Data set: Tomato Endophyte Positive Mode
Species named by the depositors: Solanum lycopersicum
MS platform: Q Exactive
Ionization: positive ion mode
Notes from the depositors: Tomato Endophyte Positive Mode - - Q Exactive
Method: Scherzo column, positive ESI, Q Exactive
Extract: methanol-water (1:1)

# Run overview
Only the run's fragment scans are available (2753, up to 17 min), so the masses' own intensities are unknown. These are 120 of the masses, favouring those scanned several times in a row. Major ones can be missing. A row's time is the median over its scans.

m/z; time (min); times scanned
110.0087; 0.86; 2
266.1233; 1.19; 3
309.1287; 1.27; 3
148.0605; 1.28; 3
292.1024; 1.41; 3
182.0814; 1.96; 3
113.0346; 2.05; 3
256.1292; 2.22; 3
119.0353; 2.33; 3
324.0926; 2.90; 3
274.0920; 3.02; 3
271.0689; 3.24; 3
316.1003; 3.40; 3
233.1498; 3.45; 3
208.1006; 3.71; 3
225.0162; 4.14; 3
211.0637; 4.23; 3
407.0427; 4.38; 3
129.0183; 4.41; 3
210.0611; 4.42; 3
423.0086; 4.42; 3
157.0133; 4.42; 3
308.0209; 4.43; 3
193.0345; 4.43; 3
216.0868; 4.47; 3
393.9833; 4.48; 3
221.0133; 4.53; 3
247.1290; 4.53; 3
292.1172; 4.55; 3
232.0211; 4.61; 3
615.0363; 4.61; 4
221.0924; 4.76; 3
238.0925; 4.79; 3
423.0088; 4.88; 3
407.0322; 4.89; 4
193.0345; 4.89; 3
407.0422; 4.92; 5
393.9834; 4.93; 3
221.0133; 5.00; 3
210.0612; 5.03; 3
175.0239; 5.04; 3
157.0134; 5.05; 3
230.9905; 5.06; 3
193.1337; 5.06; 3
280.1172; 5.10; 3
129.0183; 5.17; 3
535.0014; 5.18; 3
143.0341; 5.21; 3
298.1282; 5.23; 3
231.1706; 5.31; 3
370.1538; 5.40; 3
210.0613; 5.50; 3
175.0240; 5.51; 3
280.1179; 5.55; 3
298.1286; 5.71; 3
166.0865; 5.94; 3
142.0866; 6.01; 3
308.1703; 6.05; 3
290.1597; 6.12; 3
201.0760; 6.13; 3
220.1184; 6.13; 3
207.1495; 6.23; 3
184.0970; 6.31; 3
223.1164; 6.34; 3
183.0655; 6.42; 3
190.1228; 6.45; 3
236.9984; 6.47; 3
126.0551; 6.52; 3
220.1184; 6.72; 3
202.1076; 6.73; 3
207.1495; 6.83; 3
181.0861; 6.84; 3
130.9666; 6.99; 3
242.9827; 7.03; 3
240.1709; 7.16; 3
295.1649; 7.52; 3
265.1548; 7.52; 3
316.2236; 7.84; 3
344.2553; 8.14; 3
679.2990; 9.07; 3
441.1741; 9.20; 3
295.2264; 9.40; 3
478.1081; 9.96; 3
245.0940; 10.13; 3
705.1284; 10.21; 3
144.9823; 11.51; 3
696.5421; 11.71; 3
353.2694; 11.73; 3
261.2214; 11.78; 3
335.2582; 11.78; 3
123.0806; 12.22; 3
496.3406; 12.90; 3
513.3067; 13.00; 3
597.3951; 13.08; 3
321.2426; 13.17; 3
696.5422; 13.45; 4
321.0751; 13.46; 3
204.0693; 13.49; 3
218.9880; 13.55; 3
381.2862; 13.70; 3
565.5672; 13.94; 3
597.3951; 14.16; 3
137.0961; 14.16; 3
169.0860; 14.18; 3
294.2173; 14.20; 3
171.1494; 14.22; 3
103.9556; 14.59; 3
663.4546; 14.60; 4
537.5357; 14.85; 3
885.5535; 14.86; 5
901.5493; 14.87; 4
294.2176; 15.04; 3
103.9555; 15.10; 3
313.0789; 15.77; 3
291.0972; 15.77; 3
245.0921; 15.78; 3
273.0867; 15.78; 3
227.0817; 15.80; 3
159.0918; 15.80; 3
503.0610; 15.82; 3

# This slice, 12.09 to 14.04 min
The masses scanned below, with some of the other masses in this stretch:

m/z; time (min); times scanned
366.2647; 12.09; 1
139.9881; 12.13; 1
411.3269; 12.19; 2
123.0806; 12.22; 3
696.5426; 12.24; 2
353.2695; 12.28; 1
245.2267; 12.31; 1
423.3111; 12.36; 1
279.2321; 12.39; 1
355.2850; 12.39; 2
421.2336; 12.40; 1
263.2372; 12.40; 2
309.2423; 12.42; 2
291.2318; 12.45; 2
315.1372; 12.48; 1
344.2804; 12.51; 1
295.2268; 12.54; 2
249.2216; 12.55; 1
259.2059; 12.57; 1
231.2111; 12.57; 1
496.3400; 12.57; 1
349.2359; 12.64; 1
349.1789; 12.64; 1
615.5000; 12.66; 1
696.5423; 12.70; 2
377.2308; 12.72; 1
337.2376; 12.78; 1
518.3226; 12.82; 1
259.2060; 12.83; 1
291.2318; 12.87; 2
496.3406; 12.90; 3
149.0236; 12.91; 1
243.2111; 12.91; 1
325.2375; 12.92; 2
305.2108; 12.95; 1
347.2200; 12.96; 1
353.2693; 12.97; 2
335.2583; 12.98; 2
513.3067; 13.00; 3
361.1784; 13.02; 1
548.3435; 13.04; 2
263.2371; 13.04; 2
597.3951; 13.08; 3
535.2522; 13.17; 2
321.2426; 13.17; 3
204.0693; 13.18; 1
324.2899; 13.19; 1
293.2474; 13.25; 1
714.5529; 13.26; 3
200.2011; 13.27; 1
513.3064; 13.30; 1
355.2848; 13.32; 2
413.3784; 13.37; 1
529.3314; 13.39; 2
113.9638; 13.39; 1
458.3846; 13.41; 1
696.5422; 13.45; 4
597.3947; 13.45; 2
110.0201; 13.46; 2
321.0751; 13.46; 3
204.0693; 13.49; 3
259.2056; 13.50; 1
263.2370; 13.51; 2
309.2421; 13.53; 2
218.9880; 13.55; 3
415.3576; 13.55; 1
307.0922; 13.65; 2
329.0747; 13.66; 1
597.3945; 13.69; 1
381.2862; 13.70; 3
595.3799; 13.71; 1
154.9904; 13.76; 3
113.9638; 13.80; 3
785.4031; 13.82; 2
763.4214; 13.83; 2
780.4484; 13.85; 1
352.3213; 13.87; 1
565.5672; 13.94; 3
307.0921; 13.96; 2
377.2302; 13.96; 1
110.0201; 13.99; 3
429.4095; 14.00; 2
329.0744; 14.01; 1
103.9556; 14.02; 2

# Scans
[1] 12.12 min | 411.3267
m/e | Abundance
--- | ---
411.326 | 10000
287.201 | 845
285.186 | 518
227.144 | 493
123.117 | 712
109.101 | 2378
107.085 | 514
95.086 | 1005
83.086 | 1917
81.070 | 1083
Fragment formulas: 109.101 C8H13+, 83.086 C6H11+. Likely formula C28H42O2 ([M+H]+, ion C28H43O2+). Confidence 0.79. Class: Steroids and steroid derivatives.
Chance of each structure for C28H42O2 [M+H]+: C=C(C=CC(C)C1CCC2C3C(=O)C=C4CC(O)CCC4(C)C3CCC12C)C(C)C (in silico): 0.12 | cyathisterone, CC(C)C(C)C=CC(C)C1CCC2C3=CC(=O)C4CC(=O)CCC4(C)C3CCC21C: 0.07 | other: 0.81

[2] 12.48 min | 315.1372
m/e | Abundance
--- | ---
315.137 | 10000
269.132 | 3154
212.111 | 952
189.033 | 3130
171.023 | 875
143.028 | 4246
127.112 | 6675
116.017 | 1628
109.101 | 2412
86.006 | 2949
Assigned ions: 143.028 C5H7N2OS+, 127.112 C8H15O+. Formula only (level 4): C14H22N2O4S, [M+H]+.

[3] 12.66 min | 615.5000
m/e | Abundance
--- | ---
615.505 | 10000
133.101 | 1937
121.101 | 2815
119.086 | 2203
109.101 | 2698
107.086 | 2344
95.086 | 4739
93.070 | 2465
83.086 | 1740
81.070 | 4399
Fragments: 121.101 C9H13+, 95.086 C7H11+, 81.070 C6H9+. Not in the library, but it fragments like DG 36:6 offset by +2.0157 = +H2. So [M+H]+ of C39H66O5. Suggests two more hydrogens (a reduced form). The link is tentative.

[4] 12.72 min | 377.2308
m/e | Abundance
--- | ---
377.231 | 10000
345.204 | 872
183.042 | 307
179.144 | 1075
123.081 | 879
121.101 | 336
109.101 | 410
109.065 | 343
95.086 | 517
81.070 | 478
Ion formula C20H34NaO5+; adduct and structure open. Another ion of the same compound would help confirm this. Confidence 0.91.

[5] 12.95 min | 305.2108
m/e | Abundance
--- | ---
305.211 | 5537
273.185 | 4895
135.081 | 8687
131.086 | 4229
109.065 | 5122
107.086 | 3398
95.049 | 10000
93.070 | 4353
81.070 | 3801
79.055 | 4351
Assigned ions: 135.081 C9H11O+, 131.086 C10H11+, 109.065 C7H9O+, 95.049 C6H7O+, 93.070 C7H9+, 79.055 C6H7+. Level 3: related to the [M+H]+ ion of Norethandrolone, CCC1(O)CCC2C3CCC4=CC(=O)CCC4C3CCC21C, with +O -CH2 (+1.9793 Da). That gives C19H28O3 ([M+H]+). The scaffold is a hypothesis.

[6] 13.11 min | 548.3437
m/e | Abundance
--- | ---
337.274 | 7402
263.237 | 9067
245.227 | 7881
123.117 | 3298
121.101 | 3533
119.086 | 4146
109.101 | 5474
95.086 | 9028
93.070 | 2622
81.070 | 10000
Fragments: 263.237 C18H31O+, 95.086 C7H11+, 81.070 C6H9+. Likely formula C27H46O10 ([M+NH4]+, ion C27H50NO10+). Confidence 0.92. Class: Fatty Acyls.

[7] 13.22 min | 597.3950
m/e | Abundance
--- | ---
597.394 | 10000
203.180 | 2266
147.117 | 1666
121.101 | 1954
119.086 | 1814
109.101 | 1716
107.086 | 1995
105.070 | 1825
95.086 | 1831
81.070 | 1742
Fragment formulas: 203.180 C15H23+, 121.101 C9H13+, 107.086 C8H11+. Ion formula probably C40H53O4+. Confidence 0.78.

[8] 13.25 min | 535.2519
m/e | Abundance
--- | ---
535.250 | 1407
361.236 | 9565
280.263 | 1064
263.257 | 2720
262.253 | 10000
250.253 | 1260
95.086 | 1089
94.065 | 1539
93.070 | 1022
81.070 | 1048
Fragments: 361.236 C20H34NaO4+, 95.086 C7H11+, 93.070 C7H9+, 81.070 C6H9+. Likely formula C26H40O10 ([M+Na]+, ion C26H40NaO10+). Some main peaks are unassigned, so the spectrum may be mixed.

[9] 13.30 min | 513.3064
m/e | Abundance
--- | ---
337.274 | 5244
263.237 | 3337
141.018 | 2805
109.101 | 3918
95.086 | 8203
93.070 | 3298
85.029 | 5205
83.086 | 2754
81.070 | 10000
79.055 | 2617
Assigned ions: 337.274 C21H37O3+, 95.086 C7H11+, 85.029 C4H5O2+, 81.070 C6H9+. [M+H-H2O]+ of C27H46O10; a weak lead is CCCCCCCCC=CCCCCCCCC(=O)OCC(O)COC(=O)CC(O)(CC(=O)O)C(=O)O or something close to it. Confidence 0.51. Class: Fatty Acyls.

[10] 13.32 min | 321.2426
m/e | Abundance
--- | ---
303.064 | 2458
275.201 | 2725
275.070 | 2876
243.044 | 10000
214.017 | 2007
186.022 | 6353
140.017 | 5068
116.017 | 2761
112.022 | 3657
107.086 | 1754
Ion formula C20H33O3+; adduct and structure open. Some main peaks are unassigned, so the spectrum may be mixed.

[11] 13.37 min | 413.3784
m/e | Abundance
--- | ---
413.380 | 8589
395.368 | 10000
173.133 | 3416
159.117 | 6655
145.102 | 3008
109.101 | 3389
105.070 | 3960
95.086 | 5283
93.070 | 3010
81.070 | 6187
Fragments: 395.368 C29H47+, 173.133 C13H17+, 159.117 C12H15+, 105.070 C8H9+, 95.086 C7H11+, 81.070 C6H9+. Ion formula C29H49O+; adduct and structure open. Confidence 1.00. Class: Steroids and steroid derivatives.

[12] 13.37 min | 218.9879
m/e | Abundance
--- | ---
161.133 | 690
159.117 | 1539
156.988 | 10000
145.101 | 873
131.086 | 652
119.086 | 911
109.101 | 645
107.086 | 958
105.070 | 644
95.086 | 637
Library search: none. Formula candidates: C5H3N2O8+ 0.31.

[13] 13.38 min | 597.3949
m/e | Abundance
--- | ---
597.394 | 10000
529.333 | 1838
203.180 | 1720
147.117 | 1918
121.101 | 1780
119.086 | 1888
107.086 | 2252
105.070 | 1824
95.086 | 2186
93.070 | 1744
Assigned product ions: 147.117 C11H15+, 119.086 C9H11+, 107.086 C8H11+, 95.086 C7H11+. Ion formula probably C40H53O4+. Confidence 0.78.

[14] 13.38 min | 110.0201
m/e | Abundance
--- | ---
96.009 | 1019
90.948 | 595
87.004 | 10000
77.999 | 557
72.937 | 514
Reads as inorganic or metal-containing ion. Confidence 0.92.

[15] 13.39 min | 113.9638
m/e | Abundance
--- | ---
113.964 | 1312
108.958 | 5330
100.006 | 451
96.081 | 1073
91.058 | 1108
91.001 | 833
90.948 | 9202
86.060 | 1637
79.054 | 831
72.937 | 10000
Likely iron adduct ion: FeC2H4NO+. Confidence 0.97.

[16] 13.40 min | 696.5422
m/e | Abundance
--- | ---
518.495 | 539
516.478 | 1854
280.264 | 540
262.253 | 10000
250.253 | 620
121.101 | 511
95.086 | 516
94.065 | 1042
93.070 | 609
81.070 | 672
Assigned product ions: 516.478 C34H62NO2+, 262.253 C18H32N+, 94.065 C6H8N+. A weak lead: HexCer 34:3;O2, C40H73NO8, [M+H]+. Confidence 0.56.

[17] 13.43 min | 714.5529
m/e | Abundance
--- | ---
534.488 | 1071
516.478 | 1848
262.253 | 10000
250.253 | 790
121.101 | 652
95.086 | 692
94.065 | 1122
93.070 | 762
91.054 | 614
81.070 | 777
Assigned ions: 516.478 C34H62NO2+, 262.253 C18H32N+, 94.065 C6H8N+. A weak lead: HexCer 34:2;O3, C40H75NO9, [M+H]+. Confidence 0.62.

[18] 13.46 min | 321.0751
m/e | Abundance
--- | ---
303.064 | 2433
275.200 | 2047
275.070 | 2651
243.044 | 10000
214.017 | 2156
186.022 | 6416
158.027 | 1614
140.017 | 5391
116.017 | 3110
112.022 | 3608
Assigned product ions: 243.044 C9H11N2O4S+, 186.022 C7H8NO3S+. Likely formula C11H16N2O7S ([M+H]+, ion C11H17N2O7S+). Confidence 0.96. Class: Carboxylic acids and derivatives.

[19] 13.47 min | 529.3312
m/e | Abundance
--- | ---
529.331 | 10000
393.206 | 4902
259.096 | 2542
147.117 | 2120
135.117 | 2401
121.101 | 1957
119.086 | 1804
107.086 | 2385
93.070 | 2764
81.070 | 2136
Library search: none. Formula candidates: C35H45O4+ 0.88. If C35H45O4+: assigned ions: 393.206 C25H29O4+, 259.096 C15H15O4+, 93.070 C7H9+.

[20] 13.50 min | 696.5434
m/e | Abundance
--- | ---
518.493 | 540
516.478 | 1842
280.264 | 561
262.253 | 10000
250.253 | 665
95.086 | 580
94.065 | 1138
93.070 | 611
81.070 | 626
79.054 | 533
Fragment formulas: 516.478 C34H62NO2+, 262.253 C18H32N+, 250.253 C17H32N+, 94.065 C6H8N+. A weak lead: HexCer 34:3;O2, C40H73NO8, [M+H]+. Confidence 0.56.

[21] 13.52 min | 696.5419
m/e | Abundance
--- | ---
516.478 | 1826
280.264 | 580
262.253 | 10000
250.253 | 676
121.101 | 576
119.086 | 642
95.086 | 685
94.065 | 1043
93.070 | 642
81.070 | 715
Fragments: 516.478 C34H62NO2+, 262.253 C18H32N+, 94.065 C6H8N+, 81.070 C6H9+. A weak lead: HexCer 34:3;O2, C40H73NO8, [M+H]+. Confidence 0.56.

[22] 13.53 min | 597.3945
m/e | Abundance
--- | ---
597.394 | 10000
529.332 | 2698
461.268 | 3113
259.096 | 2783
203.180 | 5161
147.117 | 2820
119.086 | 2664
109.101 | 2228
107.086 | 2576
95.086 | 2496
Peaks explained: 529.332 C35H45O4+, 461.268 C30H37O4+, 259.096 C15H15O4+, 203.180 C15H23+, 147.117 C11H15+, 119.086 C9H11+. Ion formula C40H53O4+; adduct and structure open. Confidence 0.92. Class: Prenol lipids.

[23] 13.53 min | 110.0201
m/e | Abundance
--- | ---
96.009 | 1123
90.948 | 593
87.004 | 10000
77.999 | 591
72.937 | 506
Reads as inorganic or metal-containing ion. Confidence 0.92.

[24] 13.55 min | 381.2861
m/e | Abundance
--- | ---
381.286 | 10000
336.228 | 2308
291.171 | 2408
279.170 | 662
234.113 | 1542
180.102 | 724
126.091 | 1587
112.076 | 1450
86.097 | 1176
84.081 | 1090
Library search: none. Formula candidates: C20H37N4O3+ 0.19. Neutral losses: C2H7N to 336.228. Fragments with one fitting formula: 126.091 C7H12NO+, 112.076 C6H10NO+, 86.097 C5H12N+, 84.081 C5H10N+. Often a marker: 86.097 (leucine or isoleucine immonium), 84.081 (lysine or pipecolate immonium); isomers are possible.

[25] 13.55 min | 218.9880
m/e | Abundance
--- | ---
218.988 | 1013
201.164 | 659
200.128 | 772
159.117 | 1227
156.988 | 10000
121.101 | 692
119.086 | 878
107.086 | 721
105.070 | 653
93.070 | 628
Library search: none. Formula: undetermined.

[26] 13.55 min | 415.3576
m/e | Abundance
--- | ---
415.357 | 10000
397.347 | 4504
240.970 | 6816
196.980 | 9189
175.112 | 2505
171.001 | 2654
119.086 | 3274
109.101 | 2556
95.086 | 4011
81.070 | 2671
Assigned product ions: 397.347 C28H45O+, 95.086 C7H11+. Likely formula C28H46O2 ([M+H]+, ion C28H47O2+). Confidence 0.91.
Chance of each structure for C28H46O2 [M+H]+: C=C1C(=CC=C2CCCC3(C)C2CCC3C(C)CCC(C)C(C)C)CC(O)CC1O: 0.07 | CC(C)C(C)CCC(C)C1CCC2C3C(C=O)=C4CC(O)CCC4(C)C3CCC12C: 0.06 | CCC(CCCC1CCC2C3C(=O)C=C4CC(O)CCC4(C)C3CCC12C)C(C)C: 0.05 | 4alpha-formyl-5alpha-cholest-8-en-3beta-ol, CC(C)CCCC(C)C1CCC2C3=C(CCC21C)C1(C)CCC(O)C(C=O)C1CC3: 0.04 | other: 0.78

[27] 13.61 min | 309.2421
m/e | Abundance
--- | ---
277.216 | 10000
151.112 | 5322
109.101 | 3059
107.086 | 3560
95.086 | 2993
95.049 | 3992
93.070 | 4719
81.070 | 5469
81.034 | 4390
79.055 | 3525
Fragments: 277.216 C18H29O2+, 81.070 C6H9+. A weak lead: FA 18:3;O methyl ester, C19H32O3, [M+H]+. Confidence 0.61.

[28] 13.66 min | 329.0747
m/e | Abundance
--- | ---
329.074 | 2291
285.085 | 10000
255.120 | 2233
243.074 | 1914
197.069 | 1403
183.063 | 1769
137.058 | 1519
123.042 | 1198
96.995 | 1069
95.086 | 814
Likely formula C14H14N2O6 ([M+Na]+, ion C14H14N2NaO6+). Confidence 0.93.

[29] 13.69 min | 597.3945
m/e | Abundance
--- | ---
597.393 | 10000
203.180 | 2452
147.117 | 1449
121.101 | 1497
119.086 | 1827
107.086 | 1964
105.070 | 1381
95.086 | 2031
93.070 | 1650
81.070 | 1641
Assigned product ions: 203.180 C15H23+, 95.086 C7H11+. Ion formula probably C40H53O4+. Confidence 0.78.

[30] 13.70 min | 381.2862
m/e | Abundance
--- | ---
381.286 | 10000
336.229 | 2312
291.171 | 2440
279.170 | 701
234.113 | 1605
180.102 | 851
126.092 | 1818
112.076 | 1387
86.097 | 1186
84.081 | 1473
Ion formula probably C20H37N4O3+. This scan alone may not settle the call. Confidence 0.71.
Chance of each structure for C20H36N4O3 [M+H]+: CCCCN1C(=O)C(CC(=O)NCCCN(C)C)CC(C(=O)N(C)C)=C1C: 0.25 | other: 0.75

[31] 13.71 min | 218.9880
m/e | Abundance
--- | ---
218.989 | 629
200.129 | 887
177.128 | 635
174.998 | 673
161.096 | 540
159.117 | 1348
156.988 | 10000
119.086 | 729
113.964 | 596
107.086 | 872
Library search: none. Formula: undetermined.

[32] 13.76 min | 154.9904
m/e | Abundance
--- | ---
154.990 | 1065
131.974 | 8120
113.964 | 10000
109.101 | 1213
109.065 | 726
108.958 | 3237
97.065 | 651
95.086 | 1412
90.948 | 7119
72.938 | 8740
Reads as inorganic or metal-containing ion. Confidence 0.80.

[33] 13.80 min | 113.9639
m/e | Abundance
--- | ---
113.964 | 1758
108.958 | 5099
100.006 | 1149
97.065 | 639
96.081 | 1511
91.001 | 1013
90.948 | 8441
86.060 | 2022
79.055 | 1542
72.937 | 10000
Likely iron adduct ion: FeC2H4NO+. Confidence 0.97.

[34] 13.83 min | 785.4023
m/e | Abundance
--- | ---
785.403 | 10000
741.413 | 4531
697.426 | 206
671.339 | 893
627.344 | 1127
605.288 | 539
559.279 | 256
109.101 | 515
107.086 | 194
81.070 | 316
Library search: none. Formula: undetermined. Neutral losses: CO2 to 741.413. Fragments with one fitting formula: 109.101 C8H13+, 81.070 C6H9+.

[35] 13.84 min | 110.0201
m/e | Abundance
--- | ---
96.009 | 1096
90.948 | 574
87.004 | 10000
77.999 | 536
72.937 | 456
Reads as inorganic or metal-containing ion. Confidence 0.92.

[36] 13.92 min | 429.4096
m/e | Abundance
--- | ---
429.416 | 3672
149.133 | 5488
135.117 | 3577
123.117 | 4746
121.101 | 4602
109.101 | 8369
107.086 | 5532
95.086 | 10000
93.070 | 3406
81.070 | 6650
Peaks explained: 109.101 C8H13+, 107.086 C8H11+, 95.086 C7H11+, 81.070 C6H9+. Likely formula C30H52O ([M+H]+, ion C30H53O+). Confidence 0.82.
Chance of each structure for C30H52O [M+H]+: Diplopterol, CC(C)(O)C1CCC2(C)C1CCC1(C)C2CCC2C3(C)CCCC(C)(C)C3CCC21C: 0.11 | Ambrein, C=C1CCCC(C)(C)C1CCC(C)=CCCC1C(C)(O)CCC2C(C)(C)CCCC21C: 0.05 | moretan-29-ol, CC(CO)C1CCC2(C)C1CCC1(C)C2CCC2C3(C)CCCC(C)(C)C3CCC21C: 0.05 | other: 0.79

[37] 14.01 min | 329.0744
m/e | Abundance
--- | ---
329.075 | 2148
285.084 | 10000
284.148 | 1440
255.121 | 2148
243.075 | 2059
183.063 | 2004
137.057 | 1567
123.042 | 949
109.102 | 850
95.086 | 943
Assigned product ions: 285.084 C13H14N2NaO4+, 243.075 C11H12N2NaO3+, 137.057 C6H10NaO2+, 123.042 C5H8NaO2+, 95.086 C7H11+. Likely formula C14H14N2O6 ([M+Na]+, ion C14H14N2NaO6+). Confidence 0.91.

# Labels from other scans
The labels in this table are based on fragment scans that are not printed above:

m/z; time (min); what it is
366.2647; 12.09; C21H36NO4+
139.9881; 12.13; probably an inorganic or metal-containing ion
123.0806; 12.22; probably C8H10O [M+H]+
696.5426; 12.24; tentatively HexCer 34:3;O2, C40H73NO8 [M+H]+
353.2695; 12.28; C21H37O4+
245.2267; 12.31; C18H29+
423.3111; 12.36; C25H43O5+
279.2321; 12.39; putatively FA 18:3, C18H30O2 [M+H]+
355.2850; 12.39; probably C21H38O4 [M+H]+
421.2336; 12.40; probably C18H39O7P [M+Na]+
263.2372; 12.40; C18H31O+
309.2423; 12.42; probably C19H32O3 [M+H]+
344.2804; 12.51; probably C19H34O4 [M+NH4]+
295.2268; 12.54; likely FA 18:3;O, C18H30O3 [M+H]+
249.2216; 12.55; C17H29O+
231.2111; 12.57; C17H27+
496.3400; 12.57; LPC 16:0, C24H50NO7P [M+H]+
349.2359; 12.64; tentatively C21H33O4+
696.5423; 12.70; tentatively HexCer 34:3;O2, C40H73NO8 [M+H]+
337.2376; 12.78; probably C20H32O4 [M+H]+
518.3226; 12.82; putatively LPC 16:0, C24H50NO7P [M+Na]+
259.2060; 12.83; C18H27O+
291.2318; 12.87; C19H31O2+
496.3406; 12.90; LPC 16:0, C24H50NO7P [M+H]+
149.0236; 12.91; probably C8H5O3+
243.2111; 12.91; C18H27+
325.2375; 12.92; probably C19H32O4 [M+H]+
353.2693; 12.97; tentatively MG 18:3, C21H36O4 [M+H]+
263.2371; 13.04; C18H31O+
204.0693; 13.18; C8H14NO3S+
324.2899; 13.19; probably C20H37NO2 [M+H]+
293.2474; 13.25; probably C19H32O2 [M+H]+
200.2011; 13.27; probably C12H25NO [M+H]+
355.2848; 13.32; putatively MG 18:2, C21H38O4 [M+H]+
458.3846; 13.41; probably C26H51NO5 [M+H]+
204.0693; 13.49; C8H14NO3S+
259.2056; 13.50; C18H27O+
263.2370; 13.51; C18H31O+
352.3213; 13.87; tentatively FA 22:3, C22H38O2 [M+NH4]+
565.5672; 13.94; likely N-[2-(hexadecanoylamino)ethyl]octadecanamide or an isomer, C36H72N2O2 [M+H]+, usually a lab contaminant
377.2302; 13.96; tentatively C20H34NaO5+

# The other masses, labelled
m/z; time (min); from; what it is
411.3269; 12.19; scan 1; probably C28H42O2 [M+H]+
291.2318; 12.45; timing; probably [M+H-H2O]+ of the molecule that gives 309.2423 (C19H32O3)
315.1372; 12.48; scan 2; probably C14H22N2O4S [M+H]+
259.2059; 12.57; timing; probably [M+H-2H2O]+ of the molecule that gives 295.2268 (likely FA 18:3;O)
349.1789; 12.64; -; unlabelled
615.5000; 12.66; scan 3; probably C39H66O5 [M+H]+
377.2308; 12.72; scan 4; probably C20H34NaO5+
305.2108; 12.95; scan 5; probably C19H28O3 [M+H]+
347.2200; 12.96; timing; probably [M+Na]+ of the molecule that gives 325.2375 (C19H32O4)
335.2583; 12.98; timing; probably [M+H-H2O]+ of the molecule that gives 353.2693 (tentatively MG 18:3)
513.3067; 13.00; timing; probably [M+H-H2O]+ of the molecule that gives 548.3435 (C27H46O10)
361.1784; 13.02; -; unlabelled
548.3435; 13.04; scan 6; probably C27H46O10 [M+NH4]+
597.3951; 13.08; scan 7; tentatively C40H53O4+
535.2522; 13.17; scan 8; probably C26H40O10 [M+Na]+ (the spectrum may be mixed)
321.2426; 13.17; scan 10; probably C20H33O3+ (the spectrum may be mixed)
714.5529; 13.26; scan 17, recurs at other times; tentatively HexCer 34:2;O3, C40H75NO9 [M+H]+ (perhaps background, or a peak's tail)
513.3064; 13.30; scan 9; tentatively CCCCCCCCC=CCCCCCCCC(=O)OCC(O)COC(=O)CC(O)(CC(=O)O)C(=O)O or an isomer, C27H46O10 [M+H-H2O]+
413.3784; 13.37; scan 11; C29H49O+
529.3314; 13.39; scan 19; unlabelled
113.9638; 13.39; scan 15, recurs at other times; probably an iron adduct ion (perhaps background, or a peak's tail)
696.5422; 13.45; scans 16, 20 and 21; tentatively HexCer 34:3;O2, C40H73NO8 [M+H]+
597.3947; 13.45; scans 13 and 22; tentatively C40H53O4+
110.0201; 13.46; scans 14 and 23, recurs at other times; probably an inorganic or metal-containing ion (perhaps background, or a peak's tail)
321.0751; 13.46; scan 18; probably C11H16N2O7S [M+H]+
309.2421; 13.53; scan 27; tentatively FA 18:3;O methyl ester, C19H32O3 [M+H]+
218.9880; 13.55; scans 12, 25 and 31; unlabelled
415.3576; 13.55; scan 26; probably C28H46O2 [M+H]+
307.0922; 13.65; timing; probably [M+H]+ of the molecule that gives 329.0747 (C14H14N2O6)
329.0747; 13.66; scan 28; probably C14H14N2O6 [M+Na]+
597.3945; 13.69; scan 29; tentatively C40H53O4+
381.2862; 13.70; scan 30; tentatively C20H37N4O3+
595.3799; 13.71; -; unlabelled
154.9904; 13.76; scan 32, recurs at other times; probably an inorganic or metal-containing ion (perhaps background, or a peak's tail)
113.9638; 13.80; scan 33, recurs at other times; probably an iron adduct ion (perhaps background, or a peak's tail)
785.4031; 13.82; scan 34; unlabelled
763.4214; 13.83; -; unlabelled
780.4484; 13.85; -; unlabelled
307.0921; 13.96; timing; probably [M+H]+ of the molecule that gives 329.0744 (C14H14N2O6)
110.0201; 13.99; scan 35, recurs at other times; probably an inorganic or metal-containing ion (perhaps background, or a peak's tail)
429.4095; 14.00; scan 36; probably C30H52O [M+H]+
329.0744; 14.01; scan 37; probably C14H14N2O6 [M+Na]+
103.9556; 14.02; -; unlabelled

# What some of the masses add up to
- At 12.42 min, 2 masses probably come from one molecule, C19H32O3: 309.2423 [M+H]+ and 291.2318 [M+H-H2O]+.
- At 12.54 min, 2 masses probably come from one molecule, likely FA 18:3;O (C18H30O3): 295.2268 [M+H]+ and 259.2059 [M+H-2H2O]+.
- At 12.92 min, 2 masses probably come from one molecule, C19H32O4: 325.2375 [M+H]+ and 347.2200 [M+Na]+.
- At 12.97 min, 2 masses probably come from one molecule, tentatively MG 18:3 (C21H36O4): 353.2693 [M+H]+ and 335.2583 [M+H-H2O]+.
- At 13.04 min, 2 masses probably come from one molecule, C27H46O10: 548.3435 [M+NH4]+ and 513.3067 [M+H-H2O]+.
- At 13.66 min, 2 masses probably come from one molecule, C14H14N2O6: 329.0747 [M+Na]+ and 307.0922 [M+H]+.
- At 14.01 min, 2 masses probably come from one molecule, C14H14N2O6: 329.0744 [M+Na]+ and 307.0921 [M+H]+.